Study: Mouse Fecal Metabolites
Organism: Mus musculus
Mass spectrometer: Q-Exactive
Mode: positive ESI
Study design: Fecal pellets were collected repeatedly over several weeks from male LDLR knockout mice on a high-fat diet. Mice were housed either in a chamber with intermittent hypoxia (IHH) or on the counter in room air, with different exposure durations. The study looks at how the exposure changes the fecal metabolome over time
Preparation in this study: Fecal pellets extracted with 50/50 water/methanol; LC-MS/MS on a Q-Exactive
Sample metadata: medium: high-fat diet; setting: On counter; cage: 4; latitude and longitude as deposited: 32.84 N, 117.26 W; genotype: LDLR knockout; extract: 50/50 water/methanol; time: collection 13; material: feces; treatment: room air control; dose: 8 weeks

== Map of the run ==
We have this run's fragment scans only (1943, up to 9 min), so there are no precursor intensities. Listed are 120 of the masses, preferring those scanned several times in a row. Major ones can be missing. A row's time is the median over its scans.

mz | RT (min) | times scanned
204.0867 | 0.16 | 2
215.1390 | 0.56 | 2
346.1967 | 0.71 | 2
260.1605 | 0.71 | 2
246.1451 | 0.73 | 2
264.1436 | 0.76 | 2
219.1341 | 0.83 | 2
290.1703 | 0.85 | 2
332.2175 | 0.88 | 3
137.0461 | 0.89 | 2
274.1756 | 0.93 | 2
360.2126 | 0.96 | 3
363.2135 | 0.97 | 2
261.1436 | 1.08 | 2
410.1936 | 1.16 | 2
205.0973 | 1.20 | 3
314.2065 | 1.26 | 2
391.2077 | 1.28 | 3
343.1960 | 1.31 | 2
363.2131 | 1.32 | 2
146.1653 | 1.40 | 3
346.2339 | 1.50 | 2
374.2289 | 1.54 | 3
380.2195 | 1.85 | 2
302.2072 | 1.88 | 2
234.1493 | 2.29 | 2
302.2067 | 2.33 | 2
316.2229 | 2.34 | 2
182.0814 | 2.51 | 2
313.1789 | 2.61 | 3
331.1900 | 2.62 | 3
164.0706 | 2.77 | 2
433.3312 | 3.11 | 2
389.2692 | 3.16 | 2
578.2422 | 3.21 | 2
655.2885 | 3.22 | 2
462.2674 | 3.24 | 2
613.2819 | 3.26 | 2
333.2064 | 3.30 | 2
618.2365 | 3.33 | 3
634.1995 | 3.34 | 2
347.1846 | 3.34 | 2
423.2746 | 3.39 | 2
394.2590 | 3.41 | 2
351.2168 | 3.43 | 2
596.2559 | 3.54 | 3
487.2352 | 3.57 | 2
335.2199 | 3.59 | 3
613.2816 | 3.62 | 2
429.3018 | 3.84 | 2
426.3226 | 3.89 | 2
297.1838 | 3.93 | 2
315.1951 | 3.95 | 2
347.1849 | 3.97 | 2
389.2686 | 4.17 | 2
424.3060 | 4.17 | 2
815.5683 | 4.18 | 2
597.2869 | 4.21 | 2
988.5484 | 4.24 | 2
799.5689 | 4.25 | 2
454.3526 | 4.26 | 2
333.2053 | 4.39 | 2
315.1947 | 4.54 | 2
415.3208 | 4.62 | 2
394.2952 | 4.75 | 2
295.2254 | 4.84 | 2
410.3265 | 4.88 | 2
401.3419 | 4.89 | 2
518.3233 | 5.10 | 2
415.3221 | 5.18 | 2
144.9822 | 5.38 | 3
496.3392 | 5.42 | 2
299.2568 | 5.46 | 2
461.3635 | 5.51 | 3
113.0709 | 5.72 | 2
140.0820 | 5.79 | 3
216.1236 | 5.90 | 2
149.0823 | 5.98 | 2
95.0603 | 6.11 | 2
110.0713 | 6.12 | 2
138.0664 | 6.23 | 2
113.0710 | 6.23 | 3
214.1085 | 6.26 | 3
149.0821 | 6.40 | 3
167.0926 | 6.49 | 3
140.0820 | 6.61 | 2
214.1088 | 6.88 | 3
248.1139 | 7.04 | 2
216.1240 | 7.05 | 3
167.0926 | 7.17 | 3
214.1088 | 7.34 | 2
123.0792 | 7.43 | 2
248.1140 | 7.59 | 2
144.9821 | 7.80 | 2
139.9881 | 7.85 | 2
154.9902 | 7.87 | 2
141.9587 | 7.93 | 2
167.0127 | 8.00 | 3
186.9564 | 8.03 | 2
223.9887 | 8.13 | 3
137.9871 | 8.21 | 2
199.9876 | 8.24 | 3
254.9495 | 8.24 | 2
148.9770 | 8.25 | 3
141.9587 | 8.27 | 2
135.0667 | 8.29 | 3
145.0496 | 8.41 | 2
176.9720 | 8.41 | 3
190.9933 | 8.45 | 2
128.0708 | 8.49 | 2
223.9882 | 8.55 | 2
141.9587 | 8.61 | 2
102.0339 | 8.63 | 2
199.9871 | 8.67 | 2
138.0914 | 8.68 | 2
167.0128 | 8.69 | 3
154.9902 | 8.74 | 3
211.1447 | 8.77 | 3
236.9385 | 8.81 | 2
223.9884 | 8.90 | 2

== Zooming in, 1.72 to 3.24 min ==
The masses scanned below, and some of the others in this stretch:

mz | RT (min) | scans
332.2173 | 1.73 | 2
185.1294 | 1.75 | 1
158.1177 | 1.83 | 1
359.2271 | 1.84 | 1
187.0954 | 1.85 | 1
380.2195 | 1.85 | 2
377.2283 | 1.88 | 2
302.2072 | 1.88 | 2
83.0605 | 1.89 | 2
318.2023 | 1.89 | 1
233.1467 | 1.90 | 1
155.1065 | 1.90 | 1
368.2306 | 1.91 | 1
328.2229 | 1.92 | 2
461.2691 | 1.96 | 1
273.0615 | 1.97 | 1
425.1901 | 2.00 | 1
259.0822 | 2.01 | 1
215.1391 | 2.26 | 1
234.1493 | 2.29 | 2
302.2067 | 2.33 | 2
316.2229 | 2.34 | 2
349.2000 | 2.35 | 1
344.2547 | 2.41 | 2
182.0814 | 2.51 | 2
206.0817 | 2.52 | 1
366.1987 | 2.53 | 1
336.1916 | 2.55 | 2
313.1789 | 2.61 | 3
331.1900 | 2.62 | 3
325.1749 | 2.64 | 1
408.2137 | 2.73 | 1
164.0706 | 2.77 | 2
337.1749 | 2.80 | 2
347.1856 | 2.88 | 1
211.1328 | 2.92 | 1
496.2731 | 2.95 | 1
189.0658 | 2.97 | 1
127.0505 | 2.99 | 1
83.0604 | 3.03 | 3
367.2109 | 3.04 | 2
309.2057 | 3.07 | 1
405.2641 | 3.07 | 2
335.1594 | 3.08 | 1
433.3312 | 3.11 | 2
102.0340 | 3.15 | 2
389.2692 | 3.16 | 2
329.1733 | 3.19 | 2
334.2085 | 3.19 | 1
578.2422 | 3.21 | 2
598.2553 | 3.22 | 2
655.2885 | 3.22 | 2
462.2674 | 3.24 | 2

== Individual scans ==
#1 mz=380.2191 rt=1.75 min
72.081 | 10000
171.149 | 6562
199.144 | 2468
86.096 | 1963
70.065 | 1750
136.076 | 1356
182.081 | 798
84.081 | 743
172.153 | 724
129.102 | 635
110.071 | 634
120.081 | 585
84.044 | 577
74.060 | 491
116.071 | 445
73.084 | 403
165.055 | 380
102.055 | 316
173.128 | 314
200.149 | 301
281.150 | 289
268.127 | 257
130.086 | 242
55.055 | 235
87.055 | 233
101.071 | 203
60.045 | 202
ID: [M+H]+ of C19H29N3O5; a weak lead is Val-Val-Tyr, CC(C)C(N)C(=O)NC(C(=O)NC(Cc1ccc(O)cc1)C(=O)O)C(C)C or something close to it. Class: Polypeptides.
Peak formulas, by exact mass:
- 70.065: C4H8N+
- 72.081: C4H10N+
- 74.060: C3H8NO+
- 84.044: C4H6NO+
- 84.081: C5H10N+
- 86.096: C5H12N+
- 110.071: C5H8N3+
- 116.071: C5H10NO2+
- 120.081: C8H10N+
- 129.102: C6H13N2O+
- 136.076: C8H10NO+
- 171.149: C9H19N2O+
- 182.081: C9H12NO3+
- 199.144: C10H19N2O2+

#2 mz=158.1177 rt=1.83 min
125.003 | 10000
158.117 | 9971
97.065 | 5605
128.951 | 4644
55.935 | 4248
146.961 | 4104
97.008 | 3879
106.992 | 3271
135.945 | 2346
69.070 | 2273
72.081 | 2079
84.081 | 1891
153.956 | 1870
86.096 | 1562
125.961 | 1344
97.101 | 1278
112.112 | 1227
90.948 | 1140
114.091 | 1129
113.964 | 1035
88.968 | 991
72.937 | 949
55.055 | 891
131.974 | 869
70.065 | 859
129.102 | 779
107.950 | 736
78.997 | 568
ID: Likely formula C8H15NO2 ([M+H]+, ion C8H16NO2+). Much of the strong signal is not assigned to this ion.

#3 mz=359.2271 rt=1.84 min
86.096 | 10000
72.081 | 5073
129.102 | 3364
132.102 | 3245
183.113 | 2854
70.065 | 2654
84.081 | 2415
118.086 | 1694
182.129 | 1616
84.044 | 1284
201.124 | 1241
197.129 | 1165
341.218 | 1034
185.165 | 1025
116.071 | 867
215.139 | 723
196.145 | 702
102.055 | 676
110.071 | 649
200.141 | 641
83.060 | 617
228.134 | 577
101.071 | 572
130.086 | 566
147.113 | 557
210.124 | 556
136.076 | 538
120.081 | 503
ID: [M+H]+ of C16H30N4O5; a weak lead is Gln-Val-Leu, CC(C)CC(NC(=O)C(NC(=O)C(N)CCC(N)=O)C(C)C)C(=O)O or something close to it.
Peak formulas, by exact mass:
- 70.065: C4H8N+
- 72.081: C4H10N+
- 83.060: C4H7N2+
- 84.044: C4H6NO+
- 84.081: C5H10N+
- 86.096: C5H12N+
- 101.071: C4H9N2O+
- 102.055: C4H8NO2+
- 110.071: C5H8N3+
- 116.071: C5H10NO2+
- 118.086: C5H12NO2+
- 120.081: C8H10N+
- 129.102: C6H13N2O+
- 130.086: C6H12NO2+
- 132.102: C6H14NO2+
- 136.076: C8H10NO+
- 147.113: C6H15N2O2+
- 182.129: C9H16N3O+
- 183.113: C9H15N2O2+
- 185.165: C10H21N2O+
- 196.145: C10H18N3O+
- 197.129: C10H17N2O2+
- 201.124: C9H17N2O3+
- 210.124: C10H16N3O2+
- 215.139: C10H19N2O3+
- 228.134: C10H18N3O3+
- 341.218: C16H29N4O4+ (loss of H2O)
Ranked candidates for C16H30N4O5 [M+H]+:
- Gln-Val-Leu, CC(C)CC(NC(=O)C(NC(=O)C(N)CCC(N)=O)C(C)C)C(=O)O (0.18)
- Gln-Val-Ile, CCC(C)C(NC(=O)C(NC(=O)C(N)CCC(N)=O)C(C)C)C(=O)O (0.10)
- Gln-Leu-Val, CC(C)CC(NC(=O)C(N)CCC(N)=O)C(=O)NC(C(=O)O)C(C)C (0.05)
- not listed (0.67)

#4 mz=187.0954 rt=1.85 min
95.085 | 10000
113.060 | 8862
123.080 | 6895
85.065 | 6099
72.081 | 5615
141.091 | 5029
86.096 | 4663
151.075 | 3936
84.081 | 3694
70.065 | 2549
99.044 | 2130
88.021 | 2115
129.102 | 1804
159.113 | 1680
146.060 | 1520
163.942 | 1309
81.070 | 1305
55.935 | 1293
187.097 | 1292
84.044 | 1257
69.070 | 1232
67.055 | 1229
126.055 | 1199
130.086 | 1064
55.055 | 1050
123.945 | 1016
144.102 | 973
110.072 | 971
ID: Losses from the precursor: 2 H2O to 151.075, CH2O2 + H2O to 123.080. Fragments with one fitting formula: 141.091 C8H13O2+, 126.055 C6H8NO2+, 95.085 C7H11+, 84.081 C5H10N+, 81.070 C6H9+, 70.065 C4H8N+, 69.070 C5H9+, 67.055 C5H7+, 55.055 C4H7+. Often a marker: 84.081 (lysine or pipecolate immonium), 70.065 (proline immonium); isomers are possible.

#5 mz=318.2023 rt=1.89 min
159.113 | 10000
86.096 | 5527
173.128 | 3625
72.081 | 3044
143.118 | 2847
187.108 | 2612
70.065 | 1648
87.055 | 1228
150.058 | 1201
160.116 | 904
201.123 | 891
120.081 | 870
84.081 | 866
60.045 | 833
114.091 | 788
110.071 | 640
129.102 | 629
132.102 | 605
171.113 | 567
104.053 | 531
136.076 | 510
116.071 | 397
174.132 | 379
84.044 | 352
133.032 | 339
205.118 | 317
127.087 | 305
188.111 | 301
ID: Likely formula C14H27N3O5 ([M+H]+, ion C14H28N3O5+).
Peak formulas, by exact mass:
- 60.045: C2H6NO+
- 70.065: C4H8N+
- 72.081: C4H10N+
- 84.081: C5H10N+
- 86.096: C5H12N+
- 87.055: C3H7N2O+
- 110.071: C5H8N3+
- 114.091: C6H12NO+
- 120.081: C8H10N+
- 129.102: C6H13N2O+
- 132.102: C6H14NO2+
- 136.076: C8H10NO+
- 143.118: C7H15N2O+
- 159.113: C7H15N2O2+
- 171.113: C8H15N2O2+
- 173.128: C8H17N2O2+
- 187.108: C8H15N2O3+
- 201.123: C9H17N2O3+
Ranked candidates for C14H27N3O5 [M+H]+:
- Ser-Val-Ile, CCC(C)C(NC(=O)C(NC(=O)C(N)CO)C(C)C)C(=O)O (0.20)
- Ser-Val-Leu, CC(C)CC(NC(=O)C(NC(=O)C(N)CO)C(C)C)C(=O)O (0.15)
- Ser-Leu-Val, CC(C)CC(NC(=O)C(N)CO)C(=O)NC(C(=O)O)C(C)C (0.07)
- not listed (0.58)

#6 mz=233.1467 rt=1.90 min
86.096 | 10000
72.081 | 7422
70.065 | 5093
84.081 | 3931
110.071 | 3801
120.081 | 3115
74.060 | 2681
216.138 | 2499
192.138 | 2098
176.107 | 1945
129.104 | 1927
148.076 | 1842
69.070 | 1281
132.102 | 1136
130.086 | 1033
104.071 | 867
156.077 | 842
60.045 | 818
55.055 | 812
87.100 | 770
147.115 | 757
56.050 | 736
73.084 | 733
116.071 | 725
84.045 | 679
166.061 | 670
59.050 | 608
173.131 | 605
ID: Unknown.

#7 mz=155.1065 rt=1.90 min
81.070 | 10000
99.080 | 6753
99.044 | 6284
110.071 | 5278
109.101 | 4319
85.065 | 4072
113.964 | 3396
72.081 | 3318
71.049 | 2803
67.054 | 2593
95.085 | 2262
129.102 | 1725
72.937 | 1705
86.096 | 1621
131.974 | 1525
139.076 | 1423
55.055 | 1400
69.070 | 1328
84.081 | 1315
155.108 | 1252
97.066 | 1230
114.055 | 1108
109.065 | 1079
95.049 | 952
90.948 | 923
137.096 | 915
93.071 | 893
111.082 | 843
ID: Losses from the precursor: CH2O2 to 109.101, C2H6O to 109.065, C4H8 to 99.044, C2H4O2 to 95.085. Fragments with one fitting formula: 137.096 C9H13O+, 109.101 C8H13+, 97.066 C6H9O+, 95.085 C7H11+, 93.071 C7H9+, 86.096 C5H12N+, 84.081 C5H10N+, 81.070 C6H9+, 71.049 C4H7O+, 69.070 C5H9+, 67.054 C5H7+, 55.055 C4H7+. Often a marker: 86.096 (leucine or isoleucine immonium); isomers are possible.

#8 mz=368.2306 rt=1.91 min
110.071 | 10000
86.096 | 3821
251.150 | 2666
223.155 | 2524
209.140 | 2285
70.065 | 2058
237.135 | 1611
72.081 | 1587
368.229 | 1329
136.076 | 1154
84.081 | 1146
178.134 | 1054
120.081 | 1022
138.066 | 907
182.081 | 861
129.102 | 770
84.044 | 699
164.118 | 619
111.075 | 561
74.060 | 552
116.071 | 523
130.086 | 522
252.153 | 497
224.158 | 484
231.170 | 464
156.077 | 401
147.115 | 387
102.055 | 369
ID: [M+H]+ of C17H29N5O4; a weak lead is CC(C)CC(N)C(=O)NC(Cc1cnc[nH]1)C(=O)NC(C(=O)O)C(C)C or something close to it.
Peak formulas, by exact mass:
- 70.065: C4H8N+
- 72.081: C4H10N+
- 74.060: C3H8NO+
- 84.044: C4H6NO+
- 84.081: C5H10N+
- 86.096: C5H12N+
- 110.071: C5H8N3+
- 116.071: C5H10NO2+
- 120.081: C8H10N+
- 129.102: C6H13N2O+
- 130.086: C6H12NO2+
- 136.076: C8H10NO+
- 138.066: C6H8N3O+
- 156.077: C6H10N3O2+
- 164.118: C9H14N3+
- 178.134: C10H16N3+
- 182.081: C9H12NO3+
- 209.140: C10H17N4O+
- 223.155: C11H19N4O+
- 231.170: C11H23N2O3+
- 237.135: C11H17N4O2+
- 251.150: C12H19N4O2+
- 368.229: precursor

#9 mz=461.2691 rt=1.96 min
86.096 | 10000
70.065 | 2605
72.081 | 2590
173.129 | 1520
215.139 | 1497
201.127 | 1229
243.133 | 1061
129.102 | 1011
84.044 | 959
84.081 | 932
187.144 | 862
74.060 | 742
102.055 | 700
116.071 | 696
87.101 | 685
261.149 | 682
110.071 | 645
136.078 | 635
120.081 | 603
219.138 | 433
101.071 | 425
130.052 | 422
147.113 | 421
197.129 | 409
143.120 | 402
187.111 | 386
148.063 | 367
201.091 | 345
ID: Fragments with one fitting formula: 120.081 C8H10N+, 116.071 C5H10NO2+, 102.055 C4H8NO2+, 86.096 C5H12N+, 84.081 C5H10N+, 84.044 C4H6NO+, 74.060 C3H8NO+, 72.081 C4H10N+, 70.065 C4H8N+. Often a marker: 86.096 (leucine or isoleucine immonium), 70.065 (proline immonium); isomers are possible.

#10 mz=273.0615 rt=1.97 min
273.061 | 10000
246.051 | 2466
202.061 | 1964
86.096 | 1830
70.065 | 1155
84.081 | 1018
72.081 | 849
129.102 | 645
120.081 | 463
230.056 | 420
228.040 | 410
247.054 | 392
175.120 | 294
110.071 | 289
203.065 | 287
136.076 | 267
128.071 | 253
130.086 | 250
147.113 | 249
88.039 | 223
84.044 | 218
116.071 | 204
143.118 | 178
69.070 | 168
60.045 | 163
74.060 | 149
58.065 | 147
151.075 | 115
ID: Likely metal adduct ion.

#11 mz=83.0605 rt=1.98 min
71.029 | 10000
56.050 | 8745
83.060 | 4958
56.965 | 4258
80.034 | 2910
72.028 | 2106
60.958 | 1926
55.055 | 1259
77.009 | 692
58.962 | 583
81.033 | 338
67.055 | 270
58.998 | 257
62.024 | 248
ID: The ion is C4H7N2+. This scan alone may not settle the call. Much of the strong signal is not assigned to this ion.

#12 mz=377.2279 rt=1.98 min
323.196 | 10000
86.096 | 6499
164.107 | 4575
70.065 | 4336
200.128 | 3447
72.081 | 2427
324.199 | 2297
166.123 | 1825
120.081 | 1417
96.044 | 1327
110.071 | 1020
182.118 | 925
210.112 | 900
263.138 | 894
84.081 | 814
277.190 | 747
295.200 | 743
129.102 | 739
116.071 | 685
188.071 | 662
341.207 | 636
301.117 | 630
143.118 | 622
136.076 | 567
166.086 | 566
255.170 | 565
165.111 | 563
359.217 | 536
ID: Likely formula C17H32N2O7 ([M+H]+, ion C17H33N2O7+).
Peak formulas, by exact mass:
- 70.065: C4H8N+
- 72.081: C4H10N+
- 84.081: C5H10N+
- 86.096: C5H12N+
- 96.044: C5H6NO+
- 116.071: C5H10NO2+
- 120.081: C8H10N+
- 129.102: C6H13N2O+
- 136.076: C8H10NO+
- 143.118: C7H15N2O+
- 164.107: C10H14NO+
- 166.086: C9H12NO2+
- 166.123: C10H16NO+
- 182.118: C10H16NO2+
- 188.071: C11H10NO2+
- 200.128: C10H18NO3+
- 255.170: C13H23N2O3+
- 263.138: C14H19N2O3+
- 277.190: C16H25N2O2+
- 295.200: C16H27N2O3+
- 323.196: C17H27N2O4+ (loss of 3 H2O)
- 341.207: C17H29N2O5+ (loss of 2 H2O)
- 359.217: C17H31N2O6+ (loss of H2O)

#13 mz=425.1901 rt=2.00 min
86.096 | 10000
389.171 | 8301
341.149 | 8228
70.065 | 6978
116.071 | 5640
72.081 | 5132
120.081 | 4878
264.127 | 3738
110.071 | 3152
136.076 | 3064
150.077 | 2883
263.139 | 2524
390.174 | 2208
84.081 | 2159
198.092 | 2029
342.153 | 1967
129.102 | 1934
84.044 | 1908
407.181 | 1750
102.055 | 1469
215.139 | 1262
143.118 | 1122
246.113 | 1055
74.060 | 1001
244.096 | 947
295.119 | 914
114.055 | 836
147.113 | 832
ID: Likely formula C20H28N2O8 ([M+H]+, ion C20H29N2O8+). Class: Carboxylic acids and derivatives.
Peak formulas, by exact mass:
- 70.065: C4H8N+
- 72.081: C4H10N+
- 74.060: C3H8NO+
- 84.044: C4H6NO+
- 84.081: C5H10N+
- 86.096: C5H12N+
- 102.055: C4H8NO2+
- 114.055: C5H8NO2+
- 116.071: C5H10NO2+
- 120.081: C8H10N+
- 129.102: C6H13N2O+
- 136.076: C8H10NO+
- 143.118: C7H15N2O+
- 147.113: C6H15N2O2+
- 198.092: C13H12NO+
- 215.139: C10H19N2O3+
- 244.096: C14H14NO3+
- 246.113: C14H16NO3+
- 263.139: C14H19N2O3+
- 264.127: C17H16N2O+•
- 295.119: C15H19O6+
- 341.149: C19H21N2O4+
- 389.171: C20H25N2O6+ (loss of 2 H2O)
- 407.181: C20H27N2O7+ (loss of H2O)
Ranked candidates for C20H28N2O8 [M+H]+:
- O=C(CNC(Cc1ccccc1)C(=O)N1CCCC1C(=O)O)C(O)C(O)C(O)CO (in silico) (0.12)
- O=C(O)C1CCCN1C(=O)C(Cc1ccccc1)NCC1(O)OC(CO)C(O)C1O (in silico) (0.04)
- not listed (0.84)

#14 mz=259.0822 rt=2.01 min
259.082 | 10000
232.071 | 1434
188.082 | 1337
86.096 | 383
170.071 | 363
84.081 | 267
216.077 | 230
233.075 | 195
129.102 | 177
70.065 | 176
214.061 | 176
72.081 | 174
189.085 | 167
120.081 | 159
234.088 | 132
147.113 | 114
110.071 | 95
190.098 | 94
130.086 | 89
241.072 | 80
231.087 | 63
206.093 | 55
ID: Likely formula C12H10N4O3 ([M+H]+, ion C12H11N4O3+). Class: Pteridines and derivatives.
Peak formulas, by exact mass:
- 170.071: C10H8N3+ (loss of C2H3NO3)
- 188.082: C10H10N3O+ (loss of C2HNO2)
- 214.061: C11H8N3O2+ (loss of CH3NO)
- 216.077: C11H10N3O2+ (loss of HNCO)
- 231.087: C11H11N4O2+ (loss of CO)
- 232.071: C11H10N3O3+ (loss of HCN)
- 241.072: C12H9N4O2+ (loss of H2O)
- 259.082: precursor
Ranked candidates for C12H10N4O3 [M+H]+:
- 11-hydroxylumichrome, Cc1cc2nc3[nH]c(=O)[nH]c(=O)c3nc2cc1CO (0.17)
- 8-methoxy-7-methyl-1H-benzo[g]pteridine-2,4-dione, COc1cc2nc3[nH]c(=O)[nH]c(=O)c3nc2cc1C (0.04)
- 8-(hydroxymethyl)-7-methyl-1H-benzo[g]pteridine-2,4-dione, Cc1cc2nc3c(=O)[nH]c(=O)nc-3[nH]c2cc1CO (in silico) (0.03)
- not listed (0.76)

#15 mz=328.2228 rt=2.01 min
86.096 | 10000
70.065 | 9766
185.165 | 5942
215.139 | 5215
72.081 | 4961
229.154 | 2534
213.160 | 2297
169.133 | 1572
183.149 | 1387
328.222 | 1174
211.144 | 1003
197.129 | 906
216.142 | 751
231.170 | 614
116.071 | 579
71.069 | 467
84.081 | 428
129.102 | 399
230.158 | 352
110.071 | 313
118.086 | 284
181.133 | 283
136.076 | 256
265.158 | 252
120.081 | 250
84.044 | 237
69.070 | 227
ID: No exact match. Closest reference: Pro-ile, CCC(C)C(NC(=O)C1CCCN1)C(=O)O ([M+H]+ 229.1547), shifted by +99.0684 (+C5H9NO). Likely C16H29N3O4, observed as [M+H]+. The scaffold is a hypothesis.
Peak formulas, by exact mass:
- 69.070: C5H9+
- 70.065: C4H8N+
- 72.081: C4H10N+
- 84.044: C4H6NO+
- 84.081: C5H10N+
- 86.096: C5H12N+
- 110.071: C5H8N3+
- 116.071: C5H10NO2+
- 120.081: C8H10N+
- 129.102: C6H13N2O+
- 169.133: C9H17N2O+
- 183.149: C10H19N2O+
- 185.165: C10H21N2O+
- 215.139: C10H19N2O3+
- 229.154: C11H21N2O3+ (loss of C5H9NO)
- 231.170: C11H23N2O3+ (loss of C5H7NO)
- 328.222: precursor

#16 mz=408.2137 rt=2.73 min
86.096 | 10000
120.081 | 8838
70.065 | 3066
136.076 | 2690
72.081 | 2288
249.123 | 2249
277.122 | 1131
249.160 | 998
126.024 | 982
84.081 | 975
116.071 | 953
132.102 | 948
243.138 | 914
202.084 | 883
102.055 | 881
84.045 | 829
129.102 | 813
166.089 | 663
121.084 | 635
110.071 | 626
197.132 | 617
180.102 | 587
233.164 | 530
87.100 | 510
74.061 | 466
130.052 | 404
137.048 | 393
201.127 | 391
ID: Likely formula C20H29N3O6 ([M+H]+, ion C20H30N3O6+).
Peak formulas, by exact mass:
- 70.065: C4H8N+
- 72.081: C4H10N+
- 74.061: C3H8NO+
- 84.045: C4H6NO+
- 84.081: C5H10N+
- 86.096: C5H12N+
- 102.055: C4H8NO2+
- 110.071: C5H8N3+
- 116.071: C5H10NO2+
- 120.081: C8H10N+
- 129.102: C6H13N2O+
- 132.102: C6H14NO2+
- 136.076: C8H10NO+
- 180.102: C10H14NO2+
- 197.132: C15H17+
- 233.164: C14H21N2O+
- 243.138: C16H19O2+
- 249.123: C13H17N2O3+
- 249.160: C14H21N2O2+
- 277.122: C19H17O2+

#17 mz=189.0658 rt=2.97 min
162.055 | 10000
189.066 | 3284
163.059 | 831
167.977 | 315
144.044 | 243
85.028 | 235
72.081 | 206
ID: Likely formula C10H8N2O2 ([M+H]+, ion C10H9N2O2+).
Peak formulas, by exact mass:
- 162.055: C9H8NO2+ (loss of HCN)
- 189.066: precursor
Ranked candidates for C10H8N2O2 [M+H]+:
- 4-oxo-1H-quinoline-2-carboxamide, NC(=O)c1cc(=O)c2ccccc2[nH]1 (0.09)
- 8-hydroxyquinoline-2-carboxamide, NC(=O)c1ccc2cccc(O)c2n1 (0.07)
- not listed (0.84)

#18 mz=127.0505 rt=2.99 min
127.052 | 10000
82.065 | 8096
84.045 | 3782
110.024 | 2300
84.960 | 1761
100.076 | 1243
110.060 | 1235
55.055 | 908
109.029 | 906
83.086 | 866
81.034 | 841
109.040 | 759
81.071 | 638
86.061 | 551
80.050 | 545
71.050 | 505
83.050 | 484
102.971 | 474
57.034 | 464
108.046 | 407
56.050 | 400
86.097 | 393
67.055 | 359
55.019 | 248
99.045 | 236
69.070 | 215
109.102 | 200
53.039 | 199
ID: Losses from the precursor: NH3 to 110.024, HNCO to 84.045. Fragments with one fitting formula: 110.024 C5H4NO2+, 109.040 C5H5N2O+, 84.045 C4H6NO+, 83.050 C5H7O+, 80.050 C5H6N+, 71.050 C4H7O+, 57.034 C3H5O+, 55.055 C4H7+. Often a marker: 84.045 (glutamate or glutamine fragment); isomers are possible.

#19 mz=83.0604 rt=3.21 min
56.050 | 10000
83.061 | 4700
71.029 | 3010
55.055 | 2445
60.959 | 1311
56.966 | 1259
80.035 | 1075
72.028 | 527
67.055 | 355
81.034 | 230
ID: Likely formula C4H6N2 ([M+H]+, ion C4H7N2+).
Peak formulas, by exact mass:
- 56.050: C3H6N+ (loss of HCN)
- 83.061: precursor
Ranked candidates for C4H6N2 [M+H]+:
- Fomepizole, Cc1cn[nH]c1 (0.48)
- 4-methylimidazole, Cc1cnc[nH]1 (0.06)
- not listed (0.46)

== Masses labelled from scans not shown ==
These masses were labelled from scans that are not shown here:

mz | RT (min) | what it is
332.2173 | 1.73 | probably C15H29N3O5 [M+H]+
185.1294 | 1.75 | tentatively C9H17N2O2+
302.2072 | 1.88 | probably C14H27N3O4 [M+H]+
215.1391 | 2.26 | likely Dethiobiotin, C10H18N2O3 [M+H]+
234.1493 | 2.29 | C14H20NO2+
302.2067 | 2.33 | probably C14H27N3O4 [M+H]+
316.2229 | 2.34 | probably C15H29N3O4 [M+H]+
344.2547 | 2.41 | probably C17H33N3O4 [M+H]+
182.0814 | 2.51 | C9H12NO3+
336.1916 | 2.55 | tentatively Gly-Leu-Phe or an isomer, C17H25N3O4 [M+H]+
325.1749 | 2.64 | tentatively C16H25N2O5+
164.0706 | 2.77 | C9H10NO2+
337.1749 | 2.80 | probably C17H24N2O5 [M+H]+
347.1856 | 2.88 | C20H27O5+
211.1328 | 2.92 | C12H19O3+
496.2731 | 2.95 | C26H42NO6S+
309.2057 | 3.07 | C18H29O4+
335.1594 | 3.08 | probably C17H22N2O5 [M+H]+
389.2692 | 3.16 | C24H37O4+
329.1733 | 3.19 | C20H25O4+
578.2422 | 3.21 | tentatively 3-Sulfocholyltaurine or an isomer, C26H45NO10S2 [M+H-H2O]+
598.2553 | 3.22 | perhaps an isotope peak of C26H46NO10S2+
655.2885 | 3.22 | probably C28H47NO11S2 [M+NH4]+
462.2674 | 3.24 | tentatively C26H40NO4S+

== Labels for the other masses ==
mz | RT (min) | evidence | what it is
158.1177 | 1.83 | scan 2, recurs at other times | probably C8H15NO2 [M+H]+ (the spectrum may be mixed) (perhaps background, or a peak's tail)
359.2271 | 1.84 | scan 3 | tentatively Gln-Val-Leu or an isomer, C16H30N4O5 [M+H]+
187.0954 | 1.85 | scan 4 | unlabelled
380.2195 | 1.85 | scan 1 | tentatively Val-Val-Tyr or an isomer, C19H29N3O5 [M+H]+
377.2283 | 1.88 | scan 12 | probably C17H32N2O7 [M+H]+
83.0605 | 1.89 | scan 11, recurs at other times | probably C4H7N2+ (the spectrum may be mixed) (perhaps background, or a peak's tail)
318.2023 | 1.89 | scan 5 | probably C14H27N3O5 [M+H]+
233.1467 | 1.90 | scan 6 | unlabelled
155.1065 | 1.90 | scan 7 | unlabelled
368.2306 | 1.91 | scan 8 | tentatively CC(C)CC(N)C(=O)NC(Cc1cnc[nH]1)C(=O)NC(C(=O)O)C(C)C or an isomer, C17H29N5O4 [M+H]+
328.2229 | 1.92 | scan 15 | probably C16H29N3O4 [M+H]+
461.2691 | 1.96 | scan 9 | unlabelled
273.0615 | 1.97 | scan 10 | probably a metal adduct ion
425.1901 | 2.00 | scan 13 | probably C20H28N2O8 [M+H]+
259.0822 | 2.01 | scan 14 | probably C12H10N4O3 [M+H]+
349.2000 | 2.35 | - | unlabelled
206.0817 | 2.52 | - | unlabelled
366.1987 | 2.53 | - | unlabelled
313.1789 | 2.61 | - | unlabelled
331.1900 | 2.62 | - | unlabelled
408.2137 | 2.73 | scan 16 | probably C20H29N3O6 [M+H]+
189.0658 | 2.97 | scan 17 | probably C10H8N2O2 [M+H]+
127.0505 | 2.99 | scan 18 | unlabelled
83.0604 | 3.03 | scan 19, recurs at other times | probably C4H6N2 [M+H]+ (perhaps background, or a peak's tail)
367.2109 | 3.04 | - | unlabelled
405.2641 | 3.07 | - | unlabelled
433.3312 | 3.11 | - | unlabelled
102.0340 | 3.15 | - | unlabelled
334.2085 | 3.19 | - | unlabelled